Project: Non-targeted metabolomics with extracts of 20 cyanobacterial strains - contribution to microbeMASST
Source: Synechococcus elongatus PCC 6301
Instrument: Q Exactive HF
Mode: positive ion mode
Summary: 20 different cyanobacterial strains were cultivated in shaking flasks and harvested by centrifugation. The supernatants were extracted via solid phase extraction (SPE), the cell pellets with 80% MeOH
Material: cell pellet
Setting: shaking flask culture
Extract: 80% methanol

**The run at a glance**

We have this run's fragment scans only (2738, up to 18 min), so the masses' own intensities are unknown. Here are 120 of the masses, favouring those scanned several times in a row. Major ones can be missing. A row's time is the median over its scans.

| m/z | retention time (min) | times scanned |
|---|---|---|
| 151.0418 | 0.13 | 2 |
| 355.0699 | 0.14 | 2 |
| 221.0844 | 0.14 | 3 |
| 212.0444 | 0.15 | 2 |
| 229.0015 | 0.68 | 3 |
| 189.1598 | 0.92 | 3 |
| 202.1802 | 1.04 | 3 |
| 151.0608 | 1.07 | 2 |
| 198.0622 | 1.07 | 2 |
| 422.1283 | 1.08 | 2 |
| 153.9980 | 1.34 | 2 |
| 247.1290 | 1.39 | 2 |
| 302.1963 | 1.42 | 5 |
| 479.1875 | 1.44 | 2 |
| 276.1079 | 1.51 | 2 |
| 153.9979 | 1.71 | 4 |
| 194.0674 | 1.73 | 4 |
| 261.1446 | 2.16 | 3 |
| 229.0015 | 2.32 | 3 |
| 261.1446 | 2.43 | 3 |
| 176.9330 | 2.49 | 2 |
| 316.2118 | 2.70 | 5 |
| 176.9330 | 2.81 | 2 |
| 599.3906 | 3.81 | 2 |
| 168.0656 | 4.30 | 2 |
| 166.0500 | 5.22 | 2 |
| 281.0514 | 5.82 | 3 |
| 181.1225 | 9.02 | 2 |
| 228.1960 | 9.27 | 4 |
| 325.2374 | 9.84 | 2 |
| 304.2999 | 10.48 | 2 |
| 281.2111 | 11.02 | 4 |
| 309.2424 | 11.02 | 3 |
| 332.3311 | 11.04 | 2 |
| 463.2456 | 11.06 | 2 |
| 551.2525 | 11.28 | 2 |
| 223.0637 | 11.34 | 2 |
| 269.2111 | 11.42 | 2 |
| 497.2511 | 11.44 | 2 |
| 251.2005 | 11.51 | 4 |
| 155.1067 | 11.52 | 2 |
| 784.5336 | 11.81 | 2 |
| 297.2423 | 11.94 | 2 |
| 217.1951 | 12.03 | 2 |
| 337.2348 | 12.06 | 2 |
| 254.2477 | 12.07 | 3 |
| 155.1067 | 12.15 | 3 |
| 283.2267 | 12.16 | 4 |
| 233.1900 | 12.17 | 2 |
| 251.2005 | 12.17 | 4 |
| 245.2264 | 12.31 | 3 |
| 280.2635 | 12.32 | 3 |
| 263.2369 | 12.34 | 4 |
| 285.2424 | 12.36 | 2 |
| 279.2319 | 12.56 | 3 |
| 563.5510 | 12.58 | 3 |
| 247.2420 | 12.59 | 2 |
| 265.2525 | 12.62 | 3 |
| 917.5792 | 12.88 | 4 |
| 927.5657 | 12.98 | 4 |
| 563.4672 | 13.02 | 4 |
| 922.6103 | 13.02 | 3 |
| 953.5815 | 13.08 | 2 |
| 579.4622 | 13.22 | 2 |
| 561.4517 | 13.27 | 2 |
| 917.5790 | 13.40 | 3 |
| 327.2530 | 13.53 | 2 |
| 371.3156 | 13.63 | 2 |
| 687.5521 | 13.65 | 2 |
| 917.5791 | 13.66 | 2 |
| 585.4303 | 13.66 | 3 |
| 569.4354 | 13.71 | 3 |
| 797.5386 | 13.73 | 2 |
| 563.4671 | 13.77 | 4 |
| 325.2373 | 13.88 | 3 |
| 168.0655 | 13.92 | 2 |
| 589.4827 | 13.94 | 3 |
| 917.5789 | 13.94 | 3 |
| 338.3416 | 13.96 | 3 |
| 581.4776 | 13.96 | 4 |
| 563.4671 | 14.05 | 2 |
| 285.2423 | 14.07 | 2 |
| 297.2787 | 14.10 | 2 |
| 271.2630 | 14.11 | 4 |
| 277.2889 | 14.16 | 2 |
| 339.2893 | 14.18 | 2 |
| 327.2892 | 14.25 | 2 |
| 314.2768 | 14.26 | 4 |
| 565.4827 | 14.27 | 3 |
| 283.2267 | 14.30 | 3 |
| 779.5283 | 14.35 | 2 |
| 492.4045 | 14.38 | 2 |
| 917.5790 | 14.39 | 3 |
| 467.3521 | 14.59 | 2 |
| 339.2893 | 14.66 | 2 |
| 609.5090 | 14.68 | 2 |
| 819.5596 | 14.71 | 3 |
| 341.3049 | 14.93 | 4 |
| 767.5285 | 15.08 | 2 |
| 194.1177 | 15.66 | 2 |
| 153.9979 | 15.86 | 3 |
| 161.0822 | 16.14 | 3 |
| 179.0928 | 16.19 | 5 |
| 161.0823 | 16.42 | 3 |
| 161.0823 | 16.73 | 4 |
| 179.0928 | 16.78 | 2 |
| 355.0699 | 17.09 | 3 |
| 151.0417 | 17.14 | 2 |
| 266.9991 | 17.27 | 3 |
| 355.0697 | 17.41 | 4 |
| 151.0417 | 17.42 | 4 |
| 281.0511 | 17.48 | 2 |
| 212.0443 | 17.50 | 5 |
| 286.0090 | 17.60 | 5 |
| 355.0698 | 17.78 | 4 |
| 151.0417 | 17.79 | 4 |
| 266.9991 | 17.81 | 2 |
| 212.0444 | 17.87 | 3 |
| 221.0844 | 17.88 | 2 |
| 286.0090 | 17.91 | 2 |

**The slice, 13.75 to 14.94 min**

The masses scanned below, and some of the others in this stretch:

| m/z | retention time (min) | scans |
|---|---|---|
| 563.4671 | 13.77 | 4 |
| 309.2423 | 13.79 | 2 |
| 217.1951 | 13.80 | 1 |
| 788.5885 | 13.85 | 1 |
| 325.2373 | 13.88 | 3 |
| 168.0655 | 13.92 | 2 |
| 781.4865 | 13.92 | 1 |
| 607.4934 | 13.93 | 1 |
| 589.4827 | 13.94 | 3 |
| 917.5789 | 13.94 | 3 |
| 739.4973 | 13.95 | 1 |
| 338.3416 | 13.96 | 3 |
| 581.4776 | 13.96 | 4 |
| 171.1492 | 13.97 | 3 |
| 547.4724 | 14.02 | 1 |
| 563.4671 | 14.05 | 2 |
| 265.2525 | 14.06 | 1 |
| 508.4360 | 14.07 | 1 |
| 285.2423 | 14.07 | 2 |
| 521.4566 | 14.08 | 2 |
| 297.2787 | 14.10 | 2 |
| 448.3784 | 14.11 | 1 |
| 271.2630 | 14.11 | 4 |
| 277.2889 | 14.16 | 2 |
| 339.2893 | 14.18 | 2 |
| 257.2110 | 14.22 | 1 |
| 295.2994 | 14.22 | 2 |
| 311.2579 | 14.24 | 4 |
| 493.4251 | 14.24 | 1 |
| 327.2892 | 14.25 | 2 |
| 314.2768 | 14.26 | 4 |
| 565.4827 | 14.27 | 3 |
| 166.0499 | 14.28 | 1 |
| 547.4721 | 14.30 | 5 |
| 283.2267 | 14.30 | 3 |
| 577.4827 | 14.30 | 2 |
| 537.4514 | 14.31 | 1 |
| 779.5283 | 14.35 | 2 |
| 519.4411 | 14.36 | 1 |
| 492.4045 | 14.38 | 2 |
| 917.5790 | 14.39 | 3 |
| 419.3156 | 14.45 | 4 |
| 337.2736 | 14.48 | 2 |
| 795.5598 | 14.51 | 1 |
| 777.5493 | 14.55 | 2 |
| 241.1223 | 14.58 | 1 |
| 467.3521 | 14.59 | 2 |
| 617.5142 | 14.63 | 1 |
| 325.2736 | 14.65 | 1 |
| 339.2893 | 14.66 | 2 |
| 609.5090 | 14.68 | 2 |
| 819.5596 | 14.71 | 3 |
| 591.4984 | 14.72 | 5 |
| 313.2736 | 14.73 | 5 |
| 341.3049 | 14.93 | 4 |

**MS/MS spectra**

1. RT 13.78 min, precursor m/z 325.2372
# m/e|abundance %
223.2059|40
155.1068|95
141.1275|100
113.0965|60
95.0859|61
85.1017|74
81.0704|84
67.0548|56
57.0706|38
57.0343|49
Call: The ion is C19H33O4+.
Peak assignments:
  57.0343 = C3H5O+
  57.0706 = C4H9+
  67.0548 = C5H7+
  81.0704 = C6H9+
  85.1017 = C6H13+
  95.0859 = C7H11+
  113.0965 = C7H13O+
  141.1275 = C9H17O+
  155.1068 = C9H15O2+
  223.2059 = C15H27O+

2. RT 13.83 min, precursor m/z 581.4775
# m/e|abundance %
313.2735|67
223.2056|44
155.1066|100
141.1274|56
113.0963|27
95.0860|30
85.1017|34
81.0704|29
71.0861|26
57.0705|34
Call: Best ion formula, uncertain: C35H65O6+.
Peak assignments:
  57.0705 = C4H9+
  71.0861 = C5H11+
  81.0704 = C6H9+
  85.1017 = C6H13+
  95.0860 = C7H11+
  113.0963 = C7H13O+
  141.1274 = C9H17O+
  155.1066 = C9H15O2+
  223.2056 = C15H27O+

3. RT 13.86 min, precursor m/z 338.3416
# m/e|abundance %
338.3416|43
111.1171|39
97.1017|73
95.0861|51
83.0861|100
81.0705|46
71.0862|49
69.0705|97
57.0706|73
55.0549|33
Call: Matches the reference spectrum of FA 22:1 amide: C22H43NO, ion [M+H]+. Double-bond position and branching are not determined.
Peak assignments:
  55.0549 = C4H7+
  57.0706 = C4H9+
  69.0705 = C5H9+
  71.0862 = C5H11+
  81.0705 = C6H9+
  83.0861 = C6H11+
  95.0861 = C7H11+
  97.1017 = C7H13+
  111.1171 = C8H15+
  338.3416 = C22H44NO+ precursor

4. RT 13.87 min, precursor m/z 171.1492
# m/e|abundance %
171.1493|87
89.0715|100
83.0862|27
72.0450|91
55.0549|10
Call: Likely formula C9H18N2O ([M+H]+, ion C9H19N2O+).
Possible structures for C9H18N2O [M+H]+ (probability):
  0.28 3-Cyclohexyl-1,1-dimethylurea, CN(C)C(=O)NC1CCCCC1
  0.72 other
Peak assignments:
  55.0549 = C4H7+
  72.0450 = C3H6NO+ (C6H13N lost)
  83.0862 = C6H11+ (C3H8N2O lost)
  89.0715 = C3H9N2O+ (C6H10 lost)
  171.1493 = C9H19N2O+ precursor

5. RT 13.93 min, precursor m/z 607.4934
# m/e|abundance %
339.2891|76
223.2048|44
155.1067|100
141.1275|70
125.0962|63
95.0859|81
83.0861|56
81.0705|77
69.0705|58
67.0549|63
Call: Best ion formula, uncertain: C37H67O6+.
Peak assignments:
  67.0549 = C5H7+
  69.0705 = C5H9+
  81.0705 = C6H9+
  83.0861 = C6H11+
  95.0859 = C7H11+
  125.0962 = C8H13O+
  141.1275 = C9H17O+
  155.1067 = C9H15O2+

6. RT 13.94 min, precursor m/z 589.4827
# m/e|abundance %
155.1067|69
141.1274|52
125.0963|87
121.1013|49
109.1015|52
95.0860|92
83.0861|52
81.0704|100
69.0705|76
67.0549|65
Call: Likely formula C37H64O5 ([M+H]+, ion C37H65O5+). This scan alone may not settle the call.
Peak assignments:
  67.0549 = C5H7+
  69.0705 = C5H9+
  81.0704 = C6H9+
  83.0861 = C6H11+
  95.0860 = C7H11+
  109.1015 = C8H13+
  121.1013 = C9H13+
  125.0963 = C8H13O+
  141.1274 = C9H17O+
  155.1067 = C9H15O2+

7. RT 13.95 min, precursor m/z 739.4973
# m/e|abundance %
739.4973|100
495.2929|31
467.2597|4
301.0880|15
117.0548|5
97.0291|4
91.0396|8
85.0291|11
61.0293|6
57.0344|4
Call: By mass alone: 117.0548 C5H9O3+, 97.0291 C5H5O2+, 91.0396 C3H7O3+, 85.0291 C4H5O2+.

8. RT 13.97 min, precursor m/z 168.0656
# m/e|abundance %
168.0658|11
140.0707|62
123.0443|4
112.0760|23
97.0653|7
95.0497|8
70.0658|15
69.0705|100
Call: The ion is C8H10NO3+.
Peak assignments:
  69.0705 = C5H9+ (C3HNO3 lost)
  70.0658 = C4H8N+ (C4H2O3 lost)
  95.0497 = C6H7O+ (C2H3NO2 lost)
  97.0653 = C6H9O+ (C2HNO2 lost)
  112.0760 = C6H10NO+ (C2O2 lost)
  140.0707 = C7H10NO2+ (CO lost)
  168.0658 = C8H10NO3+ precursor

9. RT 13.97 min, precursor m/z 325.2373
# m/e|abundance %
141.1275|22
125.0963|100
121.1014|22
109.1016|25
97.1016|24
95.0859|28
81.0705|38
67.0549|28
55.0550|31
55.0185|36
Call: The ion is C19H33O4+.
Peak assignments:
  55.0185 = C3H3O+
  55.0550 = C4H7+
  67.0549 = C5H7+
  81.0705 = C6H9+
  95.0859 = C7H11+
  97.1016 = C7H13+
  109.1016 = C8H13+
  121.1014 = C9H13+
  125.0963 = C8H13O+
  141.1275 = C9H17O+

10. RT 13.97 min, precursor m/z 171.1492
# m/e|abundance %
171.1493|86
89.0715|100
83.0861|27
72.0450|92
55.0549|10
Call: Likely formula C9H18N2O ([M+H]+, ion C9H19N2O+).
Possible structures for C9H18N2O [M+H]+ (probability):
  0.28 3-Cyclohexyl-1,1-dimethylurea, CN(C)C(=O)NC1CCCCC1
  0.72 other
Peak assignments:
  55.0549 = C4H7+
  72.0450 = C3H6NO+ (C6H13N lost)
  83.0861 = C6H11+ (C3H8N2O lost)
  89.0715 = C3H9N2O+ (C6H10 lost)
  171.1493 = C9H19N2O+ precursor

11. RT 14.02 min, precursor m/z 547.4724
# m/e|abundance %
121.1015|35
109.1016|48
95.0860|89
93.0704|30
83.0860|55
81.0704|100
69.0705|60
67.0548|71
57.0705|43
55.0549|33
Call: Likely formula C35H64O5 ([M+H-H2O]+, ion C35H63O4+). Class: Glycerolipids.
Peak assignments:
  55.0549 = C4H7+
  57.0705 = C4H9+
  67.0548 = C5H7+
  69.0705 = C5H9+
  81.0704 = C6H9+
  83.0860 = C6H11+
  93.0704 = C7H9+
  95.0860 = C7H11+
  109.1016 = C8H13+
  121.1015 = C9H13+

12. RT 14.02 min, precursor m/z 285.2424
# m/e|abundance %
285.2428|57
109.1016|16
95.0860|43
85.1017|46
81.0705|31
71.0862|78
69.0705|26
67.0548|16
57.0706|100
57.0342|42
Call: The ion is C17H33O3+.
Peak assignments:
  57.0342 = C3H5O+
  57.0706 = C4H9+
  67.0548 = C5H7+
  69.0705 = C5H9+
  71.0862 = C5H11+
  81.0705 = C6H9+
  85.1017 = C6H13+
  95.0860 = C7H11+
  109.1016 = C8H13+
  285.2428 = C17H33O3+ precursor

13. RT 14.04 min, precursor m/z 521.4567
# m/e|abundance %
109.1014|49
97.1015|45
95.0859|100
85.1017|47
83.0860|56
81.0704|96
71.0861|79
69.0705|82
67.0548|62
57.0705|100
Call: Likely formula C33H62O5 ([M+H-H2O]+, ion C33H61O4+). Class: Glycerolipids.
Peak assignments:
  57.0705 = C4H9+
  67.0548 = C5H7+
  69.0705 = C5H9+
  71.0861 = C5H11+
  81.0704 = C6H9+
  83.0860 = C6H11+
  85.1017 = C6H13+
  95.0859 = C7H11+
  97.1015 = C7H13+
  109.1014 = C8H13+

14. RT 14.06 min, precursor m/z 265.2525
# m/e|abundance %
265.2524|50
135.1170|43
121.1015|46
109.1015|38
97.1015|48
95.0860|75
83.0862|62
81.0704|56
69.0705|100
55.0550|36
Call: The ion is C18H33O+. Class: Fatty Acyls.
Peak assignments:
  55.0550 = C4H7+
  69.0705 = C5H9+
  81.0704 = C6H9+
  83.0862 = C6H11+
  95.0860 = C7H11+
  97.1015 = C7H13+
  109.1015 = C8H13+
  121.1015 = C9H13+
  135.1170 = C10H15+
  265.2524 = C18H33O+ precursor

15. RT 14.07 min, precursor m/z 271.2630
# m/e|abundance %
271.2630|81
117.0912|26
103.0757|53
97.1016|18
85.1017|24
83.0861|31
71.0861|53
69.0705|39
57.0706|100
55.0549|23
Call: Likely formula C17H34O2 ([M+H]+, ion C17H35O2+).
Possible structures for C17H34O2 [M+H]+ (probability):
  0.38 Methyl hexadecanoate, CCCCCCCCCCCCCCCC(=O)OC
  0.62 other
Peak assignments:
  55.0549 = C4H7+
  57.0706 = C4H9+
  69.0705 = C5H9+
  71.0861 = C5H11+
  83.0861 = C6H11+
  85.1017 = C6H13+
  97.1016 = C7H13+
  103.0757 = C5H11O2+
  117.0912 = C6H13O2+
  271.2630 = C17H35O2+ precursor

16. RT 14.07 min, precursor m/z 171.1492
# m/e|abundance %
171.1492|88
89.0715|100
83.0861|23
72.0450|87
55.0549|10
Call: Likely formula C9H18N2O ([M+H]+, ion C9H19N2O+).
Possible structures for C9H18N2O [M+H]+ (probability):
  0.28 3-Cyclohexyl-1,1-dimethylurea, CN(C)C(=O)NC1CCCCC1
  0.72 other
Peak assignments:
  55.0549 = C4H7+
  72.0450 = C3H6NO+ (C6H13N lost)
  83.0861 = C6H11+ (C3H8N2O lost)
  89.0715 = C3H9N2O+ (C6H10 lost)
  171.1492 = C9H19N2O+ precursor

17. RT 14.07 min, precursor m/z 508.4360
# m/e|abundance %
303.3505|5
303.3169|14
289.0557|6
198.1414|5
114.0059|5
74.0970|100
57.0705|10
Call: Candidate ion formulas, none certain: C31H58NO4+, score 0.65. The first would be C31H57NO4 as [M+H]+. Under C31H58NO4+: peaks explained: 74.0970 C4H12N+, 57.0705 C4H9+.

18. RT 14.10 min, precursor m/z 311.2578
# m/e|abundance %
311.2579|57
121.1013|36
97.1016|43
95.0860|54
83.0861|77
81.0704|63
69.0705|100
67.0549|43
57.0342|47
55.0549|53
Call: The ion is C19H35O3+.
Peak assignments:
  55.0549 = C4H7+
  57.0342 = C3H5O+
  67.0549 = C5H7+
  69.0705 = C5H9+
  81.0704 = C6H9+
  83.0861 = C6H11+
  95.0860 = C7H11+
  97.1016 = C7H13+
  121.1013 = C9H13+
  311.2579 = C19H35O3+ precursor

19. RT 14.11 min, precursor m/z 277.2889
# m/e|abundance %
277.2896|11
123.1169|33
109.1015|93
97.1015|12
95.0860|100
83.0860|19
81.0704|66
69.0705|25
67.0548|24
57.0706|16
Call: The ion is C20H37+.
Peak assignments:
  57.0706 = C4H9+
  67.0548 = C5H7+
  69.0705 = C5H9+
  81.0704 = C6H9+
  83.0860 = C6H11+
  95.0860 = C7H11+
  97.1015 = C7H13+
  109.1015 = C8H13+
  123.1169 = C9H15+
  277.2896 = C20H37+ precursor

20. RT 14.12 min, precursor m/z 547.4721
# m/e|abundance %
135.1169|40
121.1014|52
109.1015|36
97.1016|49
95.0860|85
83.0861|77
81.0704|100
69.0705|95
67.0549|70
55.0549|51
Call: The ion is C35H63O4+. Class: Glycerolipids.
Peak assignments:
  55.0549 = C4H7+
  67.0549 = C5H7+
  69.0705 = C5H9+
  81.0704 = C6H9+
  83.0861 = C6H11+
  95.0860 = C7H11+
  97.1016 = C7H13+
  109.1015 = C8H13+
  121.1014 = C9H13+
  135.1169 = C10H15+

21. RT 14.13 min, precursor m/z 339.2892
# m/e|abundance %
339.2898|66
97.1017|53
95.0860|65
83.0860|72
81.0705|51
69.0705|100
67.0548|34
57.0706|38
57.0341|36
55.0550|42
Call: The ion is C21H39O3+.
Peak assignments:
  55.0550 = C4H7+
  57.0341 = C3H5O+
  57.0706 = C4H9+
  67.0548 = C5H7+
  69.0705 = C5H9+
  81.0705 = C6H9+
  83.0860 = C6H11+
  95.0860 = C7H11+
  97.1017 = C7H13+
  339.2898 = C21H39O3+ precursor

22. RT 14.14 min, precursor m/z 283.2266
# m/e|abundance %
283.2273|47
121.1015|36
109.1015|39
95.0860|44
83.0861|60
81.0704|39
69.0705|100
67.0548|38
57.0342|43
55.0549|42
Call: The ion is C17H31O3+.
Peak assignments:
  55.0549 = C4H7+
  57.0342 = C3H5O+
  67.0548 = C5H7+
  69.0705 = C5H9+
  81.0704 = C6H9+
  83.0861 = C6H11+
  95.0860 = C7H11+
  109.1015 = C8H13+
  121.1015 = C9H13+
  283.2273 = C17H31O3+ precursor

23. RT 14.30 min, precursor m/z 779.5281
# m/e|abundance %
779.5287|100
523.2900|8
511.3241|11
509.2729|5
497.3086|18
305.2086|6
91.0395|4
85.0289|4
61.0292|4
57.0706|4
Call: By mass alone: 91.0395 C3H7O3+, 85.0289 C4H5O2+.

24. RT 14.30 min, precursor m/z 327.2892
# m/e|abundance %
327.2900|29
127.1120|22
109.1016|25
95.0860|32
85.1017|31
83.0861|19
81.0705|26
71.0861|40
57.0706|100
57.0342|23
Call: A weak lead: MG 17:0, C20H40O4, [M+H-H2O]+.
Peak assignments:
  57.0342 = C3H5O+
  57.0706 = C4H9+
  71.0861 = C5H11+
  81.0705 = C6H9+
  83.0861 = C6H11+
  85.1017 = C6H13+
  95.0860 = C7H11+
  109.1016 = C8H13+
  127.1120 = C8H15O+
  327.2900 = C20H39O3+ precursor

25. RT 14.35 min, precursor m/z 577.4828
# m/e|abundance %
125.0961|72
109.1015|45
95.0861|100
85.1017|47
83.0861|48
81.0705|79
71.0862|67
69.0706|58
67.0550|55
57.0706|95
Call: Best ion formula, uncertain: C36H65O5+.
Peak assignments:
  57.0706 = C4H9+
  67.0550 = C5H7+
  69.0706 = C5H9+
  71.0862 = C5H11+
  81.0705 = C6H9+
  83.0861 = C6H11+
  85.1017 = C6H13+
  95.0861 = C7H11+
  109.1015 = C8H13+
  125.0961 = C8H13O+

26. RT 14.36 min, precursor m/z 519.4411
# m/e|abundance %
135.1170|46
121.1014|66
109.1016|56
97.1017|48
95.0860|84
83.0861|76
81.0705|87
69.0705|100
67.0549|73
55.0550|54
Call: The ion is C33H59O4+.
Peak assignments:
  55.0550 = C4H7+
  67.0549 = C5H7+
  69.0705 = C5H9+
  81.0705 = C6H9+
  83.0861 = C6H11+
  95.0860 = C7H11+
  97.1017 = C7H13+
  109.1016 = C8H13+
  121.1014 = C9H13+
  135.1170 = C10H15+

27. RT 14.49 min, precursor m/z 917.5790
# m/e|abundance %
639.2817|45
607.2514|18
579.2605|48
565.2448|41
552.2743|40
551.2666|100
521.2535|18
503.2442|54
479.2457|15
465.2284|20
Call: Best ion formula, uncertain: C56H77N4O7+.
Possible structures for C56H76N4O7 [M+H]+ (probability):
  0.27 C=Cc1c(C)c2cc3nc(c4c5nc(cc6[nH]c(cc1[nH]2)c(C)c6CC)C(C)=C5C(=O)OC4(OC)C(=O)OC)C(CCC(=O)OCC=C(C)CCCC(C)CCCC(C)CCCC(C)C)C3C
  0.04 C=Cc1c2[nH]c(c1C)C=C1N=C(C(=C(O)C(=O)OC)C3=NC(=CC4=NC(=C2)C(C)=C4CC)C(C)=C3C(=O)OC)C(CCC(=O)OCC=C(C)CCCC(C)CCCC(C)CCCC(C)C)C1C
  0.69 other
Peak assignments:
  465.2284 = C28H33O6+
  503.2442 = C31H35O6+
  521.2535 = C29H35N3O6+•
  551.2666 = C33H35N4O4+
  552.2743 = C33H36N4O4+•
  565.2448 = C33H33N4O5+
  579.2605 = C34H35N4O5+
  639.2817 = C36H39N4O7+

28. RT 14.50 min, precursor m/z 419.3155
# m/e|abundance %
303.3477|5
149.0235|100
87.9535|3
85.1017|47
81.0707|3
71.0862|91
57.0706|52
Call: By mass alone: 149.0235 C8H5O3+, 85.1017 C6H13+, 71.0862 C5H11+.

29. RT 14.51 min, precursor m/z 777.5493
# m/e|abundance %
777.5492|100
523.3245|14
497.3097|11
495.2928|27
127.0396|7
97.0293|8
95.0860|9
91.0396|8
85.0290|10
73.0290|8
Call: Best ion formula, uncertain: C43H78NaO10+. This ion alone may not settle the call.
Peak assignments:
  73.0290 = C3H5O2+
  85.0290 = C4H5O2+
  91.0396 = C3H7O3+
  95.0860 = C7H11+
  97.0293 = C5H5O2+
  127.0396 = C6H7O3+
  497.3097 = C25H46NaO8+
  523.3245 = C27H48NaO8+
  777.5492 = C43H78NaO10+ precursor

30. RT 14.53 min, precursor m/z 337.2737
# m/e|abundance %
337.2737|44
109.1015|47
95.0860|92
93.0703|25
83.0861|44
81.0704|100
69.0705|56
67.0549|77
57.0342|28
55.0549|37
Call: Likely the lipid MG 18:2 (C21H38O4, [M+H-H2O]+).
Peak assignments:
  55.0549 = C4H7+
  57.0342 = C3H5O+
  67.0549 = C5H7+
  69.0705 = C5H9+
  81.0704 = C6H9+
  83.0861 = C6H11+
  93.0703 = C7H9+
  95.0860 = C7H11+
  109.1015 = C8H13+
  337.2737 = C21H37O3+ precursor

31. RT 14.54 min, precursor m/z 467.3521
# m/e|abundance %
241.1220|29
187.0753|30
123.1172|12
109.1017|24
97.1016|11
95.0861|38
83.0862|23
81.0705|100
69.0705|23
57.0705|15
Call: Likely formula C31H46O3 ([M+H]+, ion C31H47O3+). Class: Prenol lipids.
Possible structures for C31H46O3 [M+H]+ (probability):
  0.18 Phytonadione epoxide, (E,2S,3R)-, CC(=CCC12OC1(C)C(=O)c1ccccc1C2=O)CCCC(C)CCCC(C)CCCC(C)C
  0.09 omega-hydroxyphylloquinone, CC(=CCC1=C(C)C(=O)c2ccccc2C1=O)CCCC(C)CCCC(C)CCCC(C)CO
  0.06 CC(=CCC1=C(C)C(=O)c2ccccc2C1=O)CC(O)CC(C)CCCC(C)CCCC(C)C
  0.67 other
Peak assignments:
  57.0705 = C4H9+
  69.0705 = C5H9+
  81.0705 = C6H9+
  83.0862 = C6H11+
  95.0861 = C7H11+
  97.1016 = C7H13+
  109.1017 = C8H13+
  123.1172 = C9H15+
  187.0753 = C12H11O2+

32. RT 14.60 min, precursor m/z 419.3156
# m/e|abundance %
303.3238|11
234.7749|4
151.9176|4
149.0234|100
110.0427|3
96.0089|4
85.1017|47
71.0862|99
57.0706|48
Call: By mass alone: 149.0234 C8H5O3+, 85.1017 C6H13+, 71.0862 C5H11+.

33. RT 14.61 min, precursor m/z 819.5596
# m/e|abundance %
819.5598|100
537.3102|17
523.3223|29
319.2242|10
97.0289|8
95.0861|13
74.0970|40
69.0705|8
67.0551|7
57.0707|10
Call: By mass alone: 97.0289 C5H5O2+, 95.0861 C7H11+, 74.0970 C4H12N+, 69.0705 C5H9+.

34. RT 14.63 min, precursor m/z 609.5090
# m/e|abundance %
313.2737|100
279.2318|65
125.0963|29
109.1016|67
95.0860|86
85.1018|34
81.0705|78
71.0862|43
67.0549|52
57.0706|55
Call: The ion is C37H69O6+.
Peak assignments:
  57.0706 = C4H9+
  67.0549 = C5H7+
  71.0862 = C5H11+
  81.0705 = C6H9+
  85.1018 = C6H13+
  95.0860 = C7H11+
  109.1016 = C8H13+
  125.0963 = C8H13O+
  279.2318 = C18H31O2+

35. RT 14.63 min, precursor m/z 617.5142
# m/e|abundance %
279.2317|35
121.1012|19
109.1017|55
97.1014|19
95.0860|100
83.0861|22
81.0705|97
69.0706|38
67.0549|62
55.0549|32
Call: Best ion formula, uncertain: C39H69O5+.
Peak assignments:
  55.0549 = C4H7+
  67.0549 = C5H7+
  69.0706 = C5H9+
  81.0705 = C6H9+
  83.0861 = C6H11+
  95.0860 = C7H11+
  97.1014 = C7H13+
  109.1017 = C8H13+
  121.1012 = C9H13+

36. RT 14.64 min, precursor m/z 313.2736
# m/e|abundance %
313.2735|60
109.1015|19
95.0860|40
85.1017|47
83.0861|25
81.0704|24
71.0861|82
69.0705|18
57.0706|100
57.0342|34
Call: Likely the lipid MG 16:0 (C19H38O4, [M+H-H2O]+).
Peak assignments:
  57.0342 = C3H5O+
  57.0706 = C4H9+
  69.0705 = C5H9+
  71.0861 = C5H11+
  81.0704 = C6H9+
  83.0861 = C6H11+
  85.1017 = C6H13+
  95.0860 = C7H11+
  109.1015 = C8H13+
  313.2735 = C19H37O3+ precursor

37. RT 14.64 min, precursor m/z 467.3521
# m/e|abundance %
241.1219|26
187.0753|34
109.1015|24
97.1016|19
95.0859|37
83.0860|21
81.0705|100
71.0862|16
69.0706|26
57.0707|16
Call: Likely formula C31H46O3 ([M+H]+, ion C31H47O3+). Class: Prenol lipids.
Possible structures for C31H46O3 [M+H]+ (probability):
  0.18 Phytonadione epoxide, (E,2S,3R)-, CC(=CCC12OC1(C)C(=O)c1ccccc1C2=O)CCCC(C)CCCC(C)CCCC(C)C
  0.09 omega-hydroxyphylloquinone, CC(=CCC1=C(C)C(=O)c2ccccc2C1=O)CCCC(C)CCCC(C)CCCC(C)CO
  0.06 CC(=CCC1=C(C)C(=O)c2ccccc2C1=O)CC(O)CC(C)CCCC(C)CCCC(C)C
  0.67 other
Peak assignments:
  57.0707 = C4H9+
  69.0706 = C5H9+
  71.0862 = C5H11+
  81.0705 = C6H9+
  83.0860 = C6H11+
  95.0859 = C7H11+
  97.1016 = C7H13+
  109.1015 = C8H13+
  187.0753 = C12H11O2+

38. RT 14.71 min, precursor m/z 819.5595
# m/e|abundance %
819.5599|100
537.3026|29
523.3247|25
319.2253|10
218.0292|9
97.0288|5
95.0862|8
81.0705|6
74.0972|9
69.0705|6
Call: By mass alone: 97.0288 C5H5O2+, 95.0862 C7H11+, 81.0705 C6H9+, 69.0705 C5H9+.

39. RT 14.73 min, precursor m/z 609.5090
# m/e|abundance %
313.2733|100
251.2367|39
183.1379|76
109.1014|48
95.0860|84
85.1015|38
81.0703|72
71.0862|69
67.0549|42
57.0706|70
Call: The ion is C37H69O6+.
Peak assignments:
  57.0706 = C4H9+
  67.0549 = C5H7+
  71.0862 = C5H11+
  81.0703 = C6H9+
  85.1015 = C6H13+
  95.0860 = C7H11+
  109.1014 = C8H13+
  183.1379 = C11H19O2+

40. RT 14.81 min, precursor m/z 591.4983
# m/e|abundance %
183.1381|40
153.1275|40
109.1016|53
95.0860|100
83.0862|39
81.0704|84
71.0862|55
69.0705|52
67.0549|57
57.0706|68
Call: Best ion formula, uncertain: C37H67O5+.
Peak assignments:
  57.0706 = C4H9+
  67.0549 = C5H7+
  69.0705 = C5H9+
  71.0862 = C5H11+
  81.0704 = C6H9+
  83.0862 = C6H11+
  95.0860 = C7H11+
  109.1016 = C8H13+
  153.1275 = C10H17O+
  183.1381 = C11H19O2+

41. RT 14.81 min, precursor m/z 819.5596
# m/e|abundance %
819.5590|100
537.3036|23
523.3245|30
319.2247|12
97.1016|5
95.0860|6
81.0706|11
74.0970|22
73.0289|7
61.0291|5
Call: By mass alone: 97.1016 C7H13+, 95.0860 C7H11+, 81.0706 C6H9+, 74.0970 C4H12N+, 73.0289 C3H5O2+.

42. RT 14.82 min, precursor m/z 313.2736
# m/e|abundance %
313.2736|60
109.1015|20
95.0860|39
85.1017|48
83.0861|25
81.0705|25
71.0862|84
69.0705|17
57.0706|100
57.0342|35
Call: Likely the lipid MG 16:0 (C19H38O4, [M+H-H2O]+).
Peak assignments:
  57.0342 = C3H5O+
  57.0706 = C4H9+
  69.0705 = C5H9+
  71.0862 = C5H11+
  81.0705 = C6H9+
  83.0861 = C6H11+
  85.1017 = C6H13+
  95.0860 = C7H11+
  109.1015 = C8H13+
  313.2736 = C19H37O3+ precursor

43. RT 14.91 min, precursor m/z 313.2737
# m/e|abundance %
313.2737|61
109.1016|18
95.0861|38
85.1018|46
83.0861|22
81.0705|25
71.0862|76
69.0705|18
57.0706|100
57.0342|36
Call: Likely the lipid MG 16:0 (C19H38O4, [M+H-H2O]+).
Peak assignments:
  57.0342 = C3H5O+
  57.0706 = C4H9+
  69.0705 = C5H9+
  71.0862 = C5H11+
  81.0705 = C6H9+
  83.0861 = C6H11+
  85.1018 = C6H13+
  95.0861 = C7H11+
  109.1016 = C8H13+
  313.2737 = C19H37O3+ precursor

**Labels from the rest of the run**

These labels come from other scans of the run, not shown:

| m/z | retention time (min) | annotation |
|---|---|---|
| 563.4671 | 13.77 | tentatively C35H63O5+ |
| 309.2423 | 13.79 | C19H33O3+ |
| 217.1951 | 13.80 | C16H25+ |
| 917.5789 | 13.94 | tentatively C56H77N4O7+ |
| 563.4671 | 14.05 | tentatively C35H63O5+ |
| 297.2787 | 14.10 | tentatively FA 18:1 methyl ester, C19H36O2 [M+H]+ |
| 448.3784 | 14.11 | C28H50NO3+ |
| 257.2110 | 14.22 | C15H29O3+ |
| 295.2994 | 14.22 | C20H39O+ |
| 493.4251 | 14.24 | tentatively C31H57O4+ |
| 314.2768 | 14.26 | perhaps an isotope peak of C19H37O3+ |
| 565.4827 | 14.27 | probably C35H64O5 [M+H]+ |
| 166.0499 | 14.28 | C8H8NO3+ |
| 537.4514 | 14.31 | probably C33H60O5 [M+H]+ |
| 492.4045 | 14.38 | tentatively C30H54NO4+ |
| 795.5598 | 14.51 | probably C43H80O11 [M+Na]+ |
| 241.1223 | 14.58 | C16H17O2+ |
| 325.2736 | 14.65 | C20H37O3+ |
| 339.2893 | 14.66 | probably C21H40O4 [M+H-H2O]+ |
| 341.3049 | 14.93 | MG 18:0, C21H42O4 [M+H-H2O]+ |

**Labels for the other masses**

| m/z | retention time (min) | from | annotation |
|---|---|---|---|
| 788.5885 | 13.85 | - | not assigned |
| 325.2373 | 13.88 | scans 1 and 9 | C19H33O4+ |
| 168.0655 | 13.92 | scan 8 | C8H10NO3+ |
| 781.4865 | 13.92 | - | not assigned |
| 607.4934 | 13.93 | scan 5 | tentatively C37H67O6+ |
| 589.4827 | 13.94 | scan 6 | probably C37H64O5 [M+H]+ |
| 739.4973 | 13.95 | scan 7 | not assigned |
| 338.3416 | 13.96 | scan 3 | putatively FA 22:1 amide, C22H43NO [M+H]+, usually a lab contaminant |
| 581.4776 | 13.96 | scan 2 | tentatively C35H65O6+ |
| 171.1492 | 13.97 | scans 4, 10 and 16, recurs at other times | probably C9H18N2O [M+H]+ (perhaps background, or a peak's tail) |
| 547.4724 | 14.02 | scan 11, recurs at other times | probably C35H64O5 [M+H-H2O]+ (perhaps background, or a peak's tail) |
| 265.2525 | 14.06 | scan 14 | C18H33O+ |
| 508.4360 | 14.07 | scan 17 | not assigned |
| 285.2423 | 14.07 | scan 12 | C17H33O3+ |
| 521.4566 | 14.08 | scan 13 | probably C33H62O5 [M+H-H2O]+ |
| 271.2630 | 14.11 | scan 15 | probably C17H34O2 [M+H]+ |
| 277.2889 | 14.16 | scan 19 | C20H37+ |
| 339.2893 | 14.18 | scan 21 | C21H39O3+ |
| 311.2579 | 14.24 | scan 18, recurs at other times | C19H35O3+ (perhaps background, or a peak's tail) |
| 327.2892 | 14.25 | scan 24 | tentatively MG 17:0, C20H40O4 [M+H-H2O]+ |
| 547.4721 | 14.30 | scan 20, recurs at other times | C35H63O4+ (perhaps background, or a peak's tail) |
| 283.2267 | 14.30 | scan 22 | C17H31O3+ |
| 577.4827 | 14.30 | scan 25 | tentatively C36H65O5+ |
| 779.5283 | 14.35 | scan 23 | not assigned |
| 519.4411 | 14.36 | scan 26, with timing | probably [M+H-H2O]+ of the molecule that gives 537.4514 (C33H60O5) |
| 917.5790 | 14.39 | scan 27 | tentatively C56H77N4O7+ |
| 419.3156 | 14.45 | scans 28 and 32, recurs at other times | not assigned (perhaps background, or a peak's tail) |
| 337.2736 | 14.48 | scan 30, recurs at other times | likely MG 18:2, C21H38O4 [M+H-H2O]+ (perhaps background, or a peak's tail) |
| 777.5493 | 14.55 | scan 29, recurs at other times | tentatively C43H78NaO10+ (perhaps background, or a peak's tail) |
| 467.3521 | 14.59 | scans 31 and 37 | probably C31H46O3 [M+H]+ |
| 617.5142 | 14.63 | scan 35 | tentatively C39H69O5+ |
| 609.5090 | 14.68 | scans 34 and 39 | C37H69O6+ |
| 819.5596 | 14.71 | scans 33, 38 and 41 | not assigned |
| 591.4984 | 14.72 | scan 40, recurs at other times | tentatively C37H67O5+ (perhaps background, or a peak's tail) |
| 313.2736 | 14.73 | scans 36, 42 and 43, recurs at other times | likely MG 16:0, C19H38O4 [M+H-H2O]+ (perhaps background, or a peak's tail) |

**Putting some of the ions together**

- At 14.31 min, 2 masses probably come from one molecule, C33H60O5: 537.4514 [M+H]+ and 519.4411 [M+H-H2O]+.